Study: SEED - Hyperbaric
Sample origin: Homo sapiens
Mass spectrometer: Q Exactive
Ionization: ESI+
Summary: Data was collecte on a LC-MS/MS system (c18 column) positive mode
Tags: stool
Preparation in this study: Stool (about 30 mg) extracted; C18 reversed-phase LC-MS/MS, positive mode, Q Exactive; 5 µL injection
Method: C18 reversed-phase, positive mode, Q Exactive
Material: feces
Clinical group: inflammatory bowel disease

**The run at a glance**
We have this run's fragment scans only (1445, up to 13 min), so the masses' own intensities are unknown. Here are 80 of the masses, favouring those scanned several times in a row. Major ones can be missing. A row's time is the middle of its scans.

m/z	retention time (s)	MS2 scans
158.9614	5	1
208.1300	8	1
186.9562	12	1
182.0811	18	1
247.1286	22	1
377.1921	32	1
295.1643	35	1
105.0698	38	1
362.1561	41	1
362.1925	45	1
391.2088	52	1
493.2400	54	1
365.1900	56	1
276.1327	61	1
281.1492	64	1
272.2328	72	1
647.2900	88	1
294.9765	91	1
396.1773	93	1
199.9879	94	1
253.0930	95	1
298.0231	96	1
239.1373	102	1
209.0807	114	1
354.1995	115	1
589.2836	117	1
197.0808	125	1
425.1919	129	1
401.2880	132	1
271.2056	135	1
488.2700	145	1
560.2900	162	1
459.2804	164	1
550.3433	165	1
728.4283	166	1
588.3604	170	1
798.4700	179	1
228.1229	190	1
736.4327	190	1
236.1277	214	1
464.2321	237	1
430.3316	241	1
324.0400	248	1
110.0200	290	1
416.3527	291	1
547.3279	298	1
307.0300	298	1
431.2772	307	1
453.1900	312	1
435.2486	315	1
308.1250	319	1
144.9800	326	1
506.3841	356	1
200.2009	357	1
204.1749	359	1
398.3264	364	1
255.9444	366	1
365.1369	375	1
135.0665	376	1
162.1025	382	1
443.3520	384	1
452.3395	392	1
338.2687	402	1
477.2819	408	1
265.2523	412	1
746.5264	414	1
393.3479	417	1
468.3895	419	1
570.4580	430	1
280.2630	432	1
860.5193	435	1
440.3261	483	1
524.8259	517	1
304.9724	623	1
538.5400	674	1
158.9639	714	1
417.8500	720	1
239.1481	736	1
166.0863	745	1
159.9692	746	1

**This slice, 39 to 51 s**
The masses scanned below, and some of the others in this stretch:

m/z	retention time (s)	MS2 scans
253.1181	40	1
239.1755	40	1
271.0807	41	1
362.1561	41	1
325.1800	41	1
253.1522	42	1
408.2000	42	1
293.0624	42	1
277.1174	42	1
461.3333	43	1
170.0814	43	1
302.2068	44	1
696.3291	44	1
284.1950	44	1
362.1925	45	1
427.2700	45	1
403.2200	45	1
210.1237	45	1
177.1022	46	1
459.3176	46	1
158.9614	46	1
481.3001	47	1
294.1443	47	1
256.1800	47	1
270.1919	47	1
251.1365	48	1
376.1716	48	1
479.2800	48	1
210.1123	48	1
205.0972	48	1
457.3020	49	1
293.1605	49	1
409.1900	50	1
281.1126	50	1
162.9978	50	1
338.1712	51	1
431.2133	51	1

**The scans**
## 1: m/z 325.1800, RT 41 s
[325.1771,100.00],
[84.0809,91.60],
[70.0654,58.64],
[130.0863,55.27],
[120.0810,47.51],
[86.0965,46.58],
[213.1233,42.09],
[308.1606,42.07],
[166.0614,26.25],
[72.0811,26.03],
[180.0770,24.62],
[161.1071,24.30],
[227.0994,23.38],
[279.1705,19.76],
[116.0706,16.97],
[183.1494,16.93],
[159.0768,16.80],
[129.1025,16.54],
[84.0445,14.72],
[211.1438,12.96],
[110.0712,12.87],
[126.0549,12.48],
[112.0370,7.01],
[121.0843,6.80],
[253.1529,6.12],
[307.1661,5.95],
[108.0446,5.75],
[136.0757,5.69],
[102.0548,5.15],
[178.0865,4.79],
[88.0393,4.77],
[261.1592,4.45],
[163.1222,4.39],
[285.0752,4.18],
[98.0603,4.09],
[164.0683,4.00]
By mass alone: 161.1071 C10H13N2+, 136.0757 C8H10NO+, 130.0863 C6H12NO2+, 129.1025 C6H13N2O+, 120.0810 C8H10N+, 116.0706 C5H10NO2+, 110.0712 C5H8N3+, 108.0446 C6H6NO+, 102.0548 C4H8NO2+, 88.0393 C3H6NO2+, 86.0965 C5H12N+, 84.0809 C5H10N+, 84.0445 C4H6NO+, 72.0811 C4H10N+, 70.0654 C4H8N+. Often a marker: 120.0810 (phenylalanine immonium), 86.0965 (leucine or isoleucine immonium), 84.0809 (lysine or pipecolate immonium); isomers are possible.

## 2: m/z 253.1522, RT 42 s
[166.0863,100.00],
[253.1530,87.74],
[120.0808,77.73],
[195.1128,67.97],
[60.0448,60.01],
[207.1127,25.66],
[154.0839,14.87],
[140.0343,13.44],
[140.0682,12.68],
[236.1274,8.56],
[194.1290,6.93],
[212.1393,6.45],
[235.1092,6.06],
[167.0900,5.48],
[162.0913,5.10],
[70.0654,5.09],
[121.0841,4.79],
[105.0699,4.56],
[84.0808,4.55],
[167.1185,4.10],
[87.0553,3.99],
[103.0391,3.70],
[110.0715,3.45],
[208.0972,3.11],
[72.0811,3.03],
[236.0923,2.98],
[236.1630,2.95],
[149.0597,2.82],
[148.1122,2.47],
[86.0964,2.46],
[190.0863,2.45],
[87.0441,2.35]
C11H22N2NaO3+; most likely C11H22N2O3 as [M+Na]+. No structure assigned. Class: Carboxylic acids and derivatives.
Structure candidates for C11H22N2O3 [M+Na]+, most likely first: ValylIsoleucine, CCC(C)C(NC(=O)C(N)C(C)C)C(=O)O (0.05); Valylleucine, CC(C)CC(NC(=O)C(N)C(C)C)C(=O)O (0.04); H-Ile-Val-OH, CCC(C)C(N)C(=O)NC(C(=O)O)C(C)C (0.03); Leucylvaline, CC(C)CC(N)C(=O)NC(C(=O)O)C(C)C (0.03); other (0.85)
Peaks: 60.0448 = C2H6NO+; 70.0654 = C4H8N+; 84.0808 = C5H10N+; 105.0699 = C8H9+; 120.0808 = C8H10N+; 140.0682 = C5H11NNaO2+; 154.0839 = C6H13NNaO2+ (C5H9NO lost); 162.0913 = C10H12NO+; 166.0863 = C9H12NO2+; 167.1185 = C9H15N2O+; 253.1530 = C11H22N2NaO3+ (precursor)

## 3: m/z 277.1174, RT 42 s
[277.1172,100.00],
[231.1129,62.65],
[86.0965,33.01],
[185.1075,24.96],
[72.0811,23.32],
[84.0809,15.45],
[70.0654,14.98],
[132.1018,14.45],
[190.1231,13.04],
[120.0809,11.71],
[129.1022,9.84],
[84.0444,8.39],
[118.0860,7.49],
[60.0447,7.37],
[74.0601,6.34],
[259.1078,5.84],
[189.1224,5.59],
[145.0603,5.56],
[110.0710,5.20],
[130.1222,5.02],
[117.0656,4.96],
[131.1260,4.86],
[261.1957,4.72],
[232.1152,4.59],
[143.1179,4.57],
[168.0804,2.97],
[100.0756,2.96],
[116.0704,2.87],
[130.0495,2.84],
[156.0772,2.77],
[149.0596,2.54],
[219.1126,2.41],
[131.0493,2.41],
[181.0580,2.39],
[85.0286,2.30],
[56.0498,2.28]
Best ion formula, uncertain: C14H17N2O4+.
Peaks: 60.0447 = C2H6NO+; 70.0654 = C4H8N+; 72.0811 = C4H10N+; 74.0601 = C3H8NO+; 84.0444 = C4H6NO+; 84.0809 = C5H10N+; 86.0965 = C5H12N+; 100.0756 = C5H10NO+; 116.0704 = C5H10NO2+; 117.0656 = C4H9N2O2+; 118.0860 = C5H12NO2+; 120.0809 = C8H10N+; 129.1022 = C6H13N2O+; 130.0495 = C5H8NO3+; 145.0603 = C5H9N2O3+; 149.0596 = C9H9O2+; 168.0804 = C12H10N+; 185.1075 = C12H13N2+ (C2H4O4 lost); 190.1231 = C12H16NO+ (C2HNO3 lost); 231.1129 = C13H15N2O2+ (CH2O2 lost); 259.1078 = C14H15N2O3+ (H2O lost); 277.1172 = C14H17N2O4+ (precursor)

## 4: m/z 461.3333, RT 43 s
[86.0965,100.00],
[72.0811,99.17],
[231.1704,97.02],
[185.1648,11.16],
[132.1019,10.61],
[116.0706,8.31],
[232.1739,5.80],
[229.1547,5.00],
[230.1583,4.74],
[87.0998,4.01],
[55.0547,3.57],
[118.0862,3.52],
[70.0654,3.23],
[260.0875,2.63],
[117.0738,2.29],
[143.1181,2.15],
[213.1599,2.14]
Comes out with scan 2, and the two masses fit one molecule, C11H22N2O3, as [M+Na]+ there and [2M+H]+ here. So this ion is probably C22H45N4O6+.
Peaks: 72.0811 = C4H10N+; 86.0965 = C5H12N+; 116.0706 = C5H10NO2+; 132.1019 = C6H14NO2+; 185.1648 = C10H21N2O+; 229.1547 = C11H21N2O3+; 231.1704 = C11H23N2O3+

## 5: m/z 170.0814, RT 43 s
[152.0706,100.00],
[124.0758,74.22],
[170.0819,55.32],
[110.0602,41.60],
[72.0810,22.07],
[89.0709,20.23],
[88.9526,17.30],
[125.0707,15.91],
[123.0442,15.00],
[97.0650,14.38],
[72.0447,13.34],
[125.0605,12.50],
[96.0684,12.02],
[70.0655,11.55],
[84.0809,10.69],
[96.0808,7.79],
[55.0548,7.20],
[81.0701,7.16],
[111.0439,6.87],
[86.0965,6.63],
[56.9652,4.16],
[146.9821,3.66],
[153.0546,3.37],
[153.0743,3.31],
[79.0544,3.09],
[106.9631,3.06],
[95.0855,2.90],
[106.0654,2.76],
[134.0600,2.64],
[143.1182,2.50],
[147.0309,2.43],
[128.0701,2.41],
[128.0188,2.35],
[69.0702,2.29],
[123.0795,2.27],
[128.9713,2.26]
C8H12NO3+; most likely C8H11NO3 as [M+H]+. No structure assigned.
Peaks: 55.0548 = C4H7+; 70.0655 = C4H8N+; 72.0447 = C3H6NO+ (C5H6O2 lost); 72.0810 = C4H10N+ (C4H2O3 lost); 81.0701 = C6H9+ (C2H3NO3 lost); 84.0809 = C5H10N+ (C3H2O3 lost); 86.0965 = C5H12N+ (C3O3 lost); 96.0808 = C6H10N+ (C2H2O3 lost); 97.0650 = C6H9O+ (C2H3NO2 lost); 110.0602 = C6H8NO+ (C2H4O2 lost); 111.0439 = C6H7O2+ (C2H5NO lost); 123.0442 = C7H7O2+ (CH5NO lost); 124.0758 = C7H10NO+ (CH2O2 lost); 125.0605 = C7H9O2+ (CH3NO lost); 152.0706 = C8H10NO2+ (H2O lost); 170.0819 = C8H12NO3+ (precursor)

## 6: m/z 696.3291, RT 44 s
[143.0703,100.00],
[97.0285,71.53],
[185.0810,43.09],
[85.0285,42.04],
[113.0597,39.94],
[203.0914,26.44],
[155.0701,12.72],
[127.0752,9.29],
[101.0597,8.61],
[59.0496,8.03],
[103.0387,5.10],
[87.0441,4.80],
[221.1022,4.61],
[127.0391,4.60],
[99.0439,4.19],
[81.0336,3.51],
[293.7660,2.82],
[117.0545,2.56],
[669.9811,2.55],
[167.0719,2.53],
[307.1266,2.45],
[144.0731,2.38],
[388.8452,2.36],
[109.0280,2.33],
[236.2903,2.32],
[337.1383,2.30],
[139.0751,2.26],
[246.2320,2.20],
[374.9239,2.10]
C27H54NO19+; most likely C27H50O19 as [M+NH4]+. No structure assigned.
Peaks: 59.0496 = C3H7O+; 85.0285 = C4H5O2+; 87.0441 = C4H7O2+; 97.0285 = C5H5O2+; 99.0439 = C5H7O2+; 101.0597 = C5H9O2+; 103.0387 = C4H7O3+; 113.0597 = C6H9O2+; 127.0391 = C6H7O3+; 127.0752 = C7H11O2+; 143.0703 = C7H11O3+; 155.0701 = C8H11O3+; 185.0810 = C9H13O4+; 203.0914 = C9H15O5+; 221.1022 = C9H17O6+

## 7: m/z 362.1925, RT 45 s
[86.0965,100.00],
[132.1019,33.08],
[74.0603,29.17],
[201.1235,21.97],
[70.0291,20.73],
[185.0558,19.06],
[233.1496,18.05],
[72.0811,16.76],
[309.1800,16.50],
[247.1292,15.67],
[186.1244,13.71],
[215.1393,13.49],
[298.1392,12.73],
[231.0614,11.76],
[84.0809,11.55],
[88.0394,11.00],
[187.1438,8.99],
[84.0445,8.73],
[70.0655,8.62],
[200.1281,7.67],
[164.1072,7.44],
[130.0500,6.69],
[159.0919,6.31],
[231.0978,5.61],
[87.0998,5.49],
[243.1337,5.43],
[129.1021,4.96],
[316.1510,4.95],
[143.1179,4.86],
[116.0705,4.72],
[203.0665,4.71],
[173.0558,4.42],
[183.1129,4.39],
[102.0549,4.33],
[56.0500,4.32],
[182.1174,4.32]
C15H28N3O7+; most likely C15H27N3O7 as [M+H]+. No structure assigned.
Peaks: 56.0500 = C3H6N+; 70.0291 = C3H4NO+; 70.0655 = C4H8N+; 72.0811 = C4H10N+; 74.0603 = C3H8NO+; 84.0445 = C4H6NO+; 84.0809 = C5H10N+; 86.0965 = C5H12N+; 88.0394 = C3H6NO2+; 102.0549 = C4H8NO2+; 116.0705 = C5H10NO2+; 129.1021 = C6H13N2O+; 130.0500 = C5H8NO3+; 132.1019 = C6H14NO2+; 143.1179 = C7H15N2O+; 159.0919 = C10H11N2+; 164.1072 = C10H14NO+; 173.0558 = C6H9N2O4+; 182.1174 = C10H16NO2+; 183.1129 = C9H15N2O2+; 185.0558 = C7H9N2O4+; 186.1244 = C8H16N3O2+; 187.1438 = C9H19N2O2+; 200.1281 = C10H18NO3+; 201.1235 = C9H17N2O3+; 203.0665 = C7H11N2O5+; 215.1393 = C10H19N2O3+; 231.0614 = C8H11N2O6+; 231.0978 = C9H15N2O5+; 233.1496 = C10H21N2O4+; 243.1337 = C11H19N2O4+; 247.1292 = C10H19N2O5+; 298.1392 = C13H20N3O5+; 316.1510 = C13H22N3O6+ (C2H6O lost)

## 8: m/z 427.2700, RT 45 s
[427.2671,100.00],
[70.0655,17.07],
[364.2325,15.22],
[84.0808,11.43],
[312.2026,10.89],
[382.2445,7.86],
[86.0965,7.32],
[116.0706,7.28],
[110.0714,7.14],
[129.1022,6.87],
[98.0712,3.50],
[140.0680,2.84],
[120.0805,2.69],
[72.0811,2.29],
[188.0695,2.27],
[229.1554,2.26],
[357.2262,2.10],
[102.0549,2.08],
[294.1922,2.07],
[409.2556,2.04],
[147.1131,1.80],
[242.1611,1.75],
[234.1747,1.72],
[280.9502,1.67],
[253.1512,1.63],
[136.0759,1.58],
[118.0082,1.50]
By mass alone: 147.1131 C6H15N2O2+, 136.0759 C8H10NO+, 129.1022 C6H13N2O+, 120.0805 C8H10N+, 116.0706 C5H10NO2+, 110.0714 C5H8N3+, 102.0549 C4H8NO2+, 98.0712 C4H8N3+, 86.0965 C5H12N+, 84.0808 C5H10N+, 72.0811 C4H10N+, 70.0655 C4H8N+. Often a marker: 120.0805 (phenylalanine immonium), 110.0714 (histidine immonium), 86.0965 (leucine or isoleucine immonium); isomers are possible.

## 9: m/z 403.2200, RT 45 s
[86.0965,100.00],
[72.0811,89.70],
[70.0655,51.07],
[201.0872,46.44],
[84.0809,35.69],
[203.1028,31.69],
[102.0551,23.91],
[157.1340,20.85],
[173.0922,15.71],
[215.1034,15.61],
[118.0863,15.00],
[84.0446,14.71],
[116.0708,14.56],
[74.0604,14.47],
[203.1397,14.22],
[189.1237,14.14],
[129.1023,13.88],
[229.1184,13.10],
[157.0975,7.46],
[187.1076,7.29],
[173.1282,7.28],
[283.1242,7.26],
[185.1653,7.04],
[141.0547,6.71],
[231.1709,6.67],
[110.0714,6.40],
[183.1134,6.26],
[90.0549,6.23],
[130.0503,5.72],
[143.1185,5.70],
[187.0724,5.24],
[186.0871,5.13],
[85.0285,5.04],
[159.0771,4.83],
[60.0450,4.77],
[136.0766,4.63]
C17H31N4O7+; most likely C17H30N4O7 as [M+H]+. No structure assigned.
Peaks: 60.0450 = C2H6NO+; 70.0655 = C4H8N+; 72.0811 = C4H10N+; 74.0604 = C3H8NO+; 84.0446 = C4H6NO+; 84.0809 = C5H10N+; 85.0285 = C4H5O2+; 86.0965 = C5H12N+; 90.0549 = C3H8NO2+; 102.0551 = C4H8NO2+; 110.0714 = C5H8N3+; 116.0708 = C5H10NO2+; 118.0863 = C5H12NO2+; 129.1023 = C6H13N2O+; 130.0503 = C5H8NO3+; 136.0766 = C8H10NO+; 141.0547 = C7H9O3+; 143.1185 = C7H15N2O+; 157.0975 = C7H13N2O2+; 157.1340 = C8H17N2O+; 159.0771 = C6H11N2O3+; 173.0922 = C7H13N2O3+; 173.1282 = C8H17N2O2+; 183.1134 = C9H15N2O2+; 185.1653 = C10H21N2O+; 186.0871 = C7H12N3O3+; 187.0724 = C7H11N2O4+; 187.1076 = C8H15N2O3+; 189.1237 = C8H17N2O3+; 201.0872 = C8H13N2O4+; 203.1028 = C8H15N2O4+; 203.1397 = C9H19N2O3+; 215.1034 = C9H15N2O4+; 229.1184 = C10H17N2O4+; 231.1709 = C11H23N2O3+; 283.1242 = C8H19N4O7+

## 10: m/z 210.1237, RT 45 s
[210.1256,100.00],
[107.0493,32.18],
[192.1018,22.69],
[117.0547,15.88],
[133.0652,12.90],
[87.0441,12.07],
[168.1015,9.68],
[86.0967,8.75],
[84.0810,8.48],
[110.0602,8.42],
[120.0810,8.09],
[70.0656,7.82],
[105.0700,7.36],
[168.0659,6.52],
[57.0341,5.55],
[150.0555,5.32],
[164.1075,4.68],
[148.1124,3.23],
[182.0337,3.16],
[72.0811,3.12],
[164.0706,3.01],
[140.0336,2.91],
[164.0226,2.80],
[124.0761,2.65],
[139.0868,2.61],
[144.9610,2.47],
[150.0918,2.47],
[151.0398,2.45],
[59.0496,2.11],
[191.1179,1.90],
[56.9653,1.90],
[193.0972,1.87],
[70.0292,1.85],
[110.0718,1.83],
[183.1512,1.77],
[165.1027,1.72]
By mass alone: 165.1027 C9H13N2O+, 164.1075 C10H14NO+, 150.0918 C9H12NO+, 148.1124 C10H14N+, 139.0868 C7H11N2O+, 124.0761 C7H10NO+, 120.0810 C8H10N+, 110.0602 C6H8NO+, 107.0493 C7H7O+, 105.0700 C8H9+, 87.0441 C4H7O2+, 86.0967 C5H12N+, 84.0810 C5H10N+, 72.0811 C4H10N+, 70.0656 C4H8N+, 70.0292 C3H4NO+, 59.0496 C3H7O+, 57.0341 C3H5O+. Often a marker: 120.0810 (phenylalanine immonium), 86.0967 (leucine or isoleucine immonium), 84.0810 (lysine or pipecolate immonium); isomers are possible.

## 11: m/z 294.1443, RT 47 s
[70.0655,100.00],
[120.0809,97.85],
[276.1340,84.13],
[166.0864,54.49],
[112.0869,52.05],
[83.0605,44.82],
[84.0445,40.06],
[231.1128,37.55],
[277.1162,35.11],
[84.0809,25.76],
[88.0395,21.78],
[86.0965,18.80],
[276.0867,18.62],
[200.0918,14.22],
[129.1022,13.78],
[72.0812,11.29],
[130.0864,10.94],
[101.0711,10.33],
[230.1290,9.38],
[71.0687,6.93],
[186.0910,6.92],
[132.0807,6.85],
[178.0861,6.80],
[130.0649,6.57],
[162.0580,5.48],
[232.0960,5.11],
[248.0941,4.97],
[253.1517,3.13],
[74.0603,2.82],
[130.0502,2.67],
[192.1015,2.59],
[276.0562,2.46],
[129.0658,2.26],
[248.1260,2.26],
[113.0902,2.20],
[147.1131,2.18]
Tentatively Gln-Phe, NC(=O)CCC(N)C(=O)NC(Cc1ccccc1)C(=O)O or a related isomer (C14H19N3O4, [M+H]+).
Structure candidates for C14H19N3O4 [M+H]+, most likely first: Gln-Phe, NC(=O)CCC(N)C(=O)NC(Cc1ccccc1)C(=O)O (0.42); Phe-Gln, NC(=O)CCC(NC(=O)C(N)Cc1ccccc1)C(=O)O (0.03); other (0.55)
Peaks: 70.0655 = C4H8N+; 72.0812 = C4H10N+; 83.0605 = C4H7N2+; 84.0445 = C4H6NO+; 84.0809 = C5H10N+; 86.0965 = C5H12N+; 88.0395 = C3H6NO2+; 101.0711 = C4H9N2O+; 112.0869 = C5H10N3+; 120.0809 = C8H10N+; 129.1022 = C6H13N2O+; 130.0649 = C9H8N+; 130.0864 = C6H12NO2+; 132.0807 = C9H10N+; 166.0864 = C9H12NO2+; 178.0861 = C10H12NO2+; 186.0910 = C12H12NO+; 200.0918 = C9H14NO4+ (C5H6N2 lost); 230.1290 = C13H16N3O+ (CH2O2 + H2O lost); 231.1128 = C13H15N2O2+ (CH5NO2 lost); 232.0960 = C13H14NO3+ (CH6N2O lost); 276.1340 = C14H18N3O3+ (H2O lost)

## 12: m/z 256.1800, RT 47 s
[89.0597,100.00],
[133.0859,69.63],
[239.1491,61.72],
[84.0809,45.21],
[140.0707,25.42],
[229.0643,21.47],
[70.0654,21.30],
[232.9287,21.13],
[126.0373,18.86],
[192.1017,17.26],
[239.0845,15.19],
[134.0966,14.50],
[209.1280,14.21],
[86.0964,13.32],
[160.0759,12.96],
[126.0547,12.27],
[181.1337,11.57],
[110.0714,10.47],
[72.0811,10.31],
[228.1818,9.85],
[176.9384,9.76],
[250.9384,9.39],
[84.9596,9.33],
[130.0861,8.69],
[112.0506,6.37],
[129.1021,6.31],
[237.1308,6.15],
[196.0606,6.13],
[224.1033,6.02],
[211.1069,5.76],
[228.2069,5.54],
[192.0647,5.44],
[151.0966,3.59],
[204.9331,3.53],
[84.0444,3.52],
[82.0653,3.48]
By mass alone: 134.0966 C9H12N+, 110.0714 C5H8N3+, 86.0964 C5H12N+, 84.0809 C5H10N+, 72.0811 C4H10N+, 70.0654 C4H8N+. Often a marker: 84.0809 (lysine or pipecolate immonium), 70.0654 (proline immonium); isomers are possible.

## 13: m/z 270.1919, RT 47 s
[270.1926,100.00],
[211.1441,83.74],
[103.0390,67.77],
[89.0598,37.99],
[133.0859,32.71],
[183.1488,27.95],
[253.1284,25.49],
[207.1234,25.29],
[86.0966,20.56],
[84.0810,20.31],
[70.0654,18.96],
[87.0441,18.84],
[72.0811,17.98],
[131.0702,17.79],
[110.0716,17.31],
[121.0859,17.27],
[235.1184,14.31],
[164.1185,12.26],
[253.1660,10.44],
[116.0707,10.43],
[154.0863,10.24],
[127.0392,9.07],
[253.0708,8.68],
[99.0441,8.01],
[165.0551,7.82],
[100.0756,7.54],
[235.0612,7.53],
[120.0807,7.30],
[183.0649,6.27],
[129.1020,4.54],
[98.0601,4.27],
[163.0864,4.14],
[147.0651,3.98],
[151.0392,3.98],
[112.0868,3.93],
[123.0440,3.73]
Best ion formula, uncertain: C12H24N5O2+.
Structure candidates for C12H23N5O2 [M+H]+, most likely first: cyclo(L-Leu-Arg), CC(C)CC1NC(=O)C(CCCNC(=N)N)NC1=O (0.30); CCC(C)C1NC(=O)C(CCCNC(=N)N)NC1=O (in silico) (0.05); other (0.65)
Peaks: 70.0654 = C4H8N+; 72.0811 = C4H10N+; 84.0810 = C5H10N+; 86.0966 = C5H12N+; 87.0441 = C4H7O2+; 98.0601 = C5H8NO+; 99.0441 = C5H7O2+; 100.0756 = C5H10NO+; 110.0716 = C5H8N3+; 112.0868 = C5H10N3+; 116.0707 = C5H10NO2+; 120.0807 = C8H10N+; 123.0440 = C7H7O2+; 129.1020 = C6H13N2O+; 154.0863 = C8H12NO2+; 163.0864 = C9H11N2O+; 164.1185 = C9H14N3+; 183.1488 = C10H19N2O+ (C2H5N3O lost); 207.1234 = C10H15N4O+; 211.1441 = C11H19N2O2+ (CH5N3 lost); 253.1660 = C12H21N4O2+ (NH3 lost); 270.1926 = C12H24N5O2+ (precursor)

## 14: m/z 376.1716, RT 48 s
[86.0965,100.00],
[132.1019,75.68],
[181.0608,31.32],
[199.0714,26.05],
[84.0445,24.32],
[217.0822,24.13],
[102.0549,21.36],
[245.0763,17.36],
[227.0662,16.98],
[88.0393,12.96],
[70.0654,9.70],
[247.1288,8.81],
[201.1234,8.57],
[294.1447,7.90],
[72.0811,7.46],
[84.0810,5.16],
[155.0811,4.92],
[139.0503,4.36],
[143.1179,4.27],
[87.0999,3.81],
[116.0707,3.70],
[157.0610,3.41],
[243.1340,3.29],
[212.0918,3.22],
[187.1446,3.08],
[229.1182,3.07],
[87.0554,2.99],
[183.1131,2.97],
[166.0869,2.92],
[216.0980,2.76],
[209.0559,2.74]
C15H26N3O8+; most likely C15H25N3O8 as [M+H]+. No structure assigned.
Structure candidates for C15H25N3O8 [M+H]+, most likely first: Glu-Asp-Leu, CC(C)CC(NC(=O)C(CC(=O)O)NC(=O)C(N)CCC(=O)O)C(=O)O (0.18); Glu-Asp-Ile, CCC(C)C(NC(=O)C(CC(=O)O)NC(=O)C(N)CCC(=O)O)C(=O)O (0.08); other (0.74)
Peaks: 70.0654 = C4H8N+; 72.0811 = C4H10N+; 84.0445 = C4H6NO+; 84.0810 = C5H10N+; 86.0965 = C5H12N+; 88.0393 = C3H6NO2+; 102.0549 = C4H8NO2+; 132.1019 = C6H14NO2+; 139.0503 = C6H7N2O2+; 143.1179 = C7H15N2O+; 155.0811 = C7H11N2O2+; 181.0608 = C8H9N2O3+; 199.0714 = C8H11N2O4+; 201.1234 = C9H17N2O3+; 217.0822 = C8H13N2O5+; 227.0662 = C9H11N2O5+; 245.0763 = C9H13N2O6+; 247.1288 = C10H19N2O5+; 294.1447 = C14H20N3O4+

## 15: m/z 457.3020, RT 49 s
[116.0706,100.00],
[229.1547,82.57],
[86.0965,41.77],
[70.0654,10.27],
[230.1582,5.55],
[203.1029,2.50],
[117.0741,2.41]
The ion is C22H41N4O6+.
Peaks: 70.0654 = C4H8N+; 86.0965 = C5H12N+; 116.0706 = C5H10NO2+; 229.1547 = C11H21N2O3+

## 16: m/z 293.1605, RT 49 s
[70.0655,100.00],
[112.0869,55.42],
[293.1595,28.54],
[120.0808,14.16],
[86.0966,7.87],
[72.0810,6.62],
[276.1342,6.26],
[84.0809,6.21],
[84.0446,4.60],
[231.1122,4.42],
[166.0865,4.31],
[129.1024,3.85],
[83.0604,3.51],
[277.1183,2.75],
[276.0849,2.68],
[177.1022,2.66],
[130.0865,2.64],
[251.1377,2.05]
Best ion formula, uncertain: C14H21N4O3+.
Peaks: 70.0655 = C4H8N+; 72.0810 = C4H10N+; 84.0446 = C4H6NO+; 84.0809 = C5H10N+; 86.0966 = C5H12N+; 112.0869 = C5H10N3+; 120.0808 = C8H10N+; 166.0865 = C9H12NO2+; 231.1122 = C13H15N2O2+ (CH6N2O lost); 276.1342 = C14H18N3O3+ (NH3 lost); 293.1595 = C14H21N4O3+ (precursor)

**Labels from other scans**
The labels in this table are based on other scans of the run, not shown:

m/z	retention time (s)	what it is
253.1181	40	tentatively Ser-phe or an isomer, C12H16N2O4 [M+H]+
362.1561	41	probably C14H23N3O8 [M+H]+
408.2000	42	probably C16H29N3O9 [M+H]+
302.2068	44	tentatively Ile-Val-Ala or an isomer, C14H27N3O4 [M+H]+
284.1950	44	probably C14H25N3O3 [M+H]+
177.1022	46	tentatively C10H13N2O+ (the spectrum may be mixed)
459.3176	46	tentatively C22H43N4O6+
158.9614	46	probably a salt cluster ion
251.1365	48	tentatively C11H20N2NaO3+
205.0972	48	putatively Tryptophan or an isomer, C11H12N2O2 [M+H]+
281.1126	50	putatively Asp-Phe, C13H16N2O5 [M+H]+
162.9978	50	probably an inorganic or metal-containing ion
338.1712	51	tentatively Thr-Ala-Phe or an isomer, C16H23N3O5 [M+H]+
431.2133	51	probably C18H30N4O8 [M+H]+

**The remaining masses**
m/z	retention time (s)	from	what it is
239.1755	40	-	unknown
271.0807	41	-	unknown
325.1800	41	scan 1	unknown
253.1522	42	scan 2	probably C11H22N2O3 [M+Na]+
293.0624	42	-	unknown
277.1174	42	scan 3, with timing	probably [M+H-NH3]+ of the molecule that gives 294.1443 (tentatively Gln-Phe or an isomer)
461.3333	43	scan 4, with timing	probably [2M+H]+ of the molecule that gives 253.1522 (C11H22N2O3)
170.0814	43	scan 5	probably C8H11NO3 [M+H]+
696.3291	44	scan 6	probably C27H50O19 [M+NH4]+
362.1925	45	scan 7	probably C15H27N3O7 [M+H]+
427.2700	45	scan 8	unknown
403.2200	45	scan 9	probably C17H30N4O7 [M+H]+
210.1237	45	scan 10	unknown
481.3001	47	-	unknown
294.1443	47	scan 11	tentatively Gln-Phe or an isomer, C14H19N3O4 [M+H]+
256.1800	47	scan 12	unknown
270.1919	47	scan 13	tentatively C12H24N5O2+
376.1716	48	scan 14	probably C15H25N3O8 [M+H]+
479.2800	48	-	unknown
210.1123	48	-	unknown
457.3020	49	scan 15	C22H41N4O6+
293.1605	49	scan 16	tentatively C14H21N4O3+
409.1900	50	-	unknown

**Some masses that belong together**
- At 42 s, 2 masses probably come from one molecule, C11H22N2O3: 253.1522 [M+Na]+ and 461.3333 [2M+H]+.
- At 47 s, 2 masses probably come from one molecule, tentatively Gln-Phe or an isomer (C14H19N3O4): 294.1443 [M+H]+ and 277.1174 [M+H-NH3]+.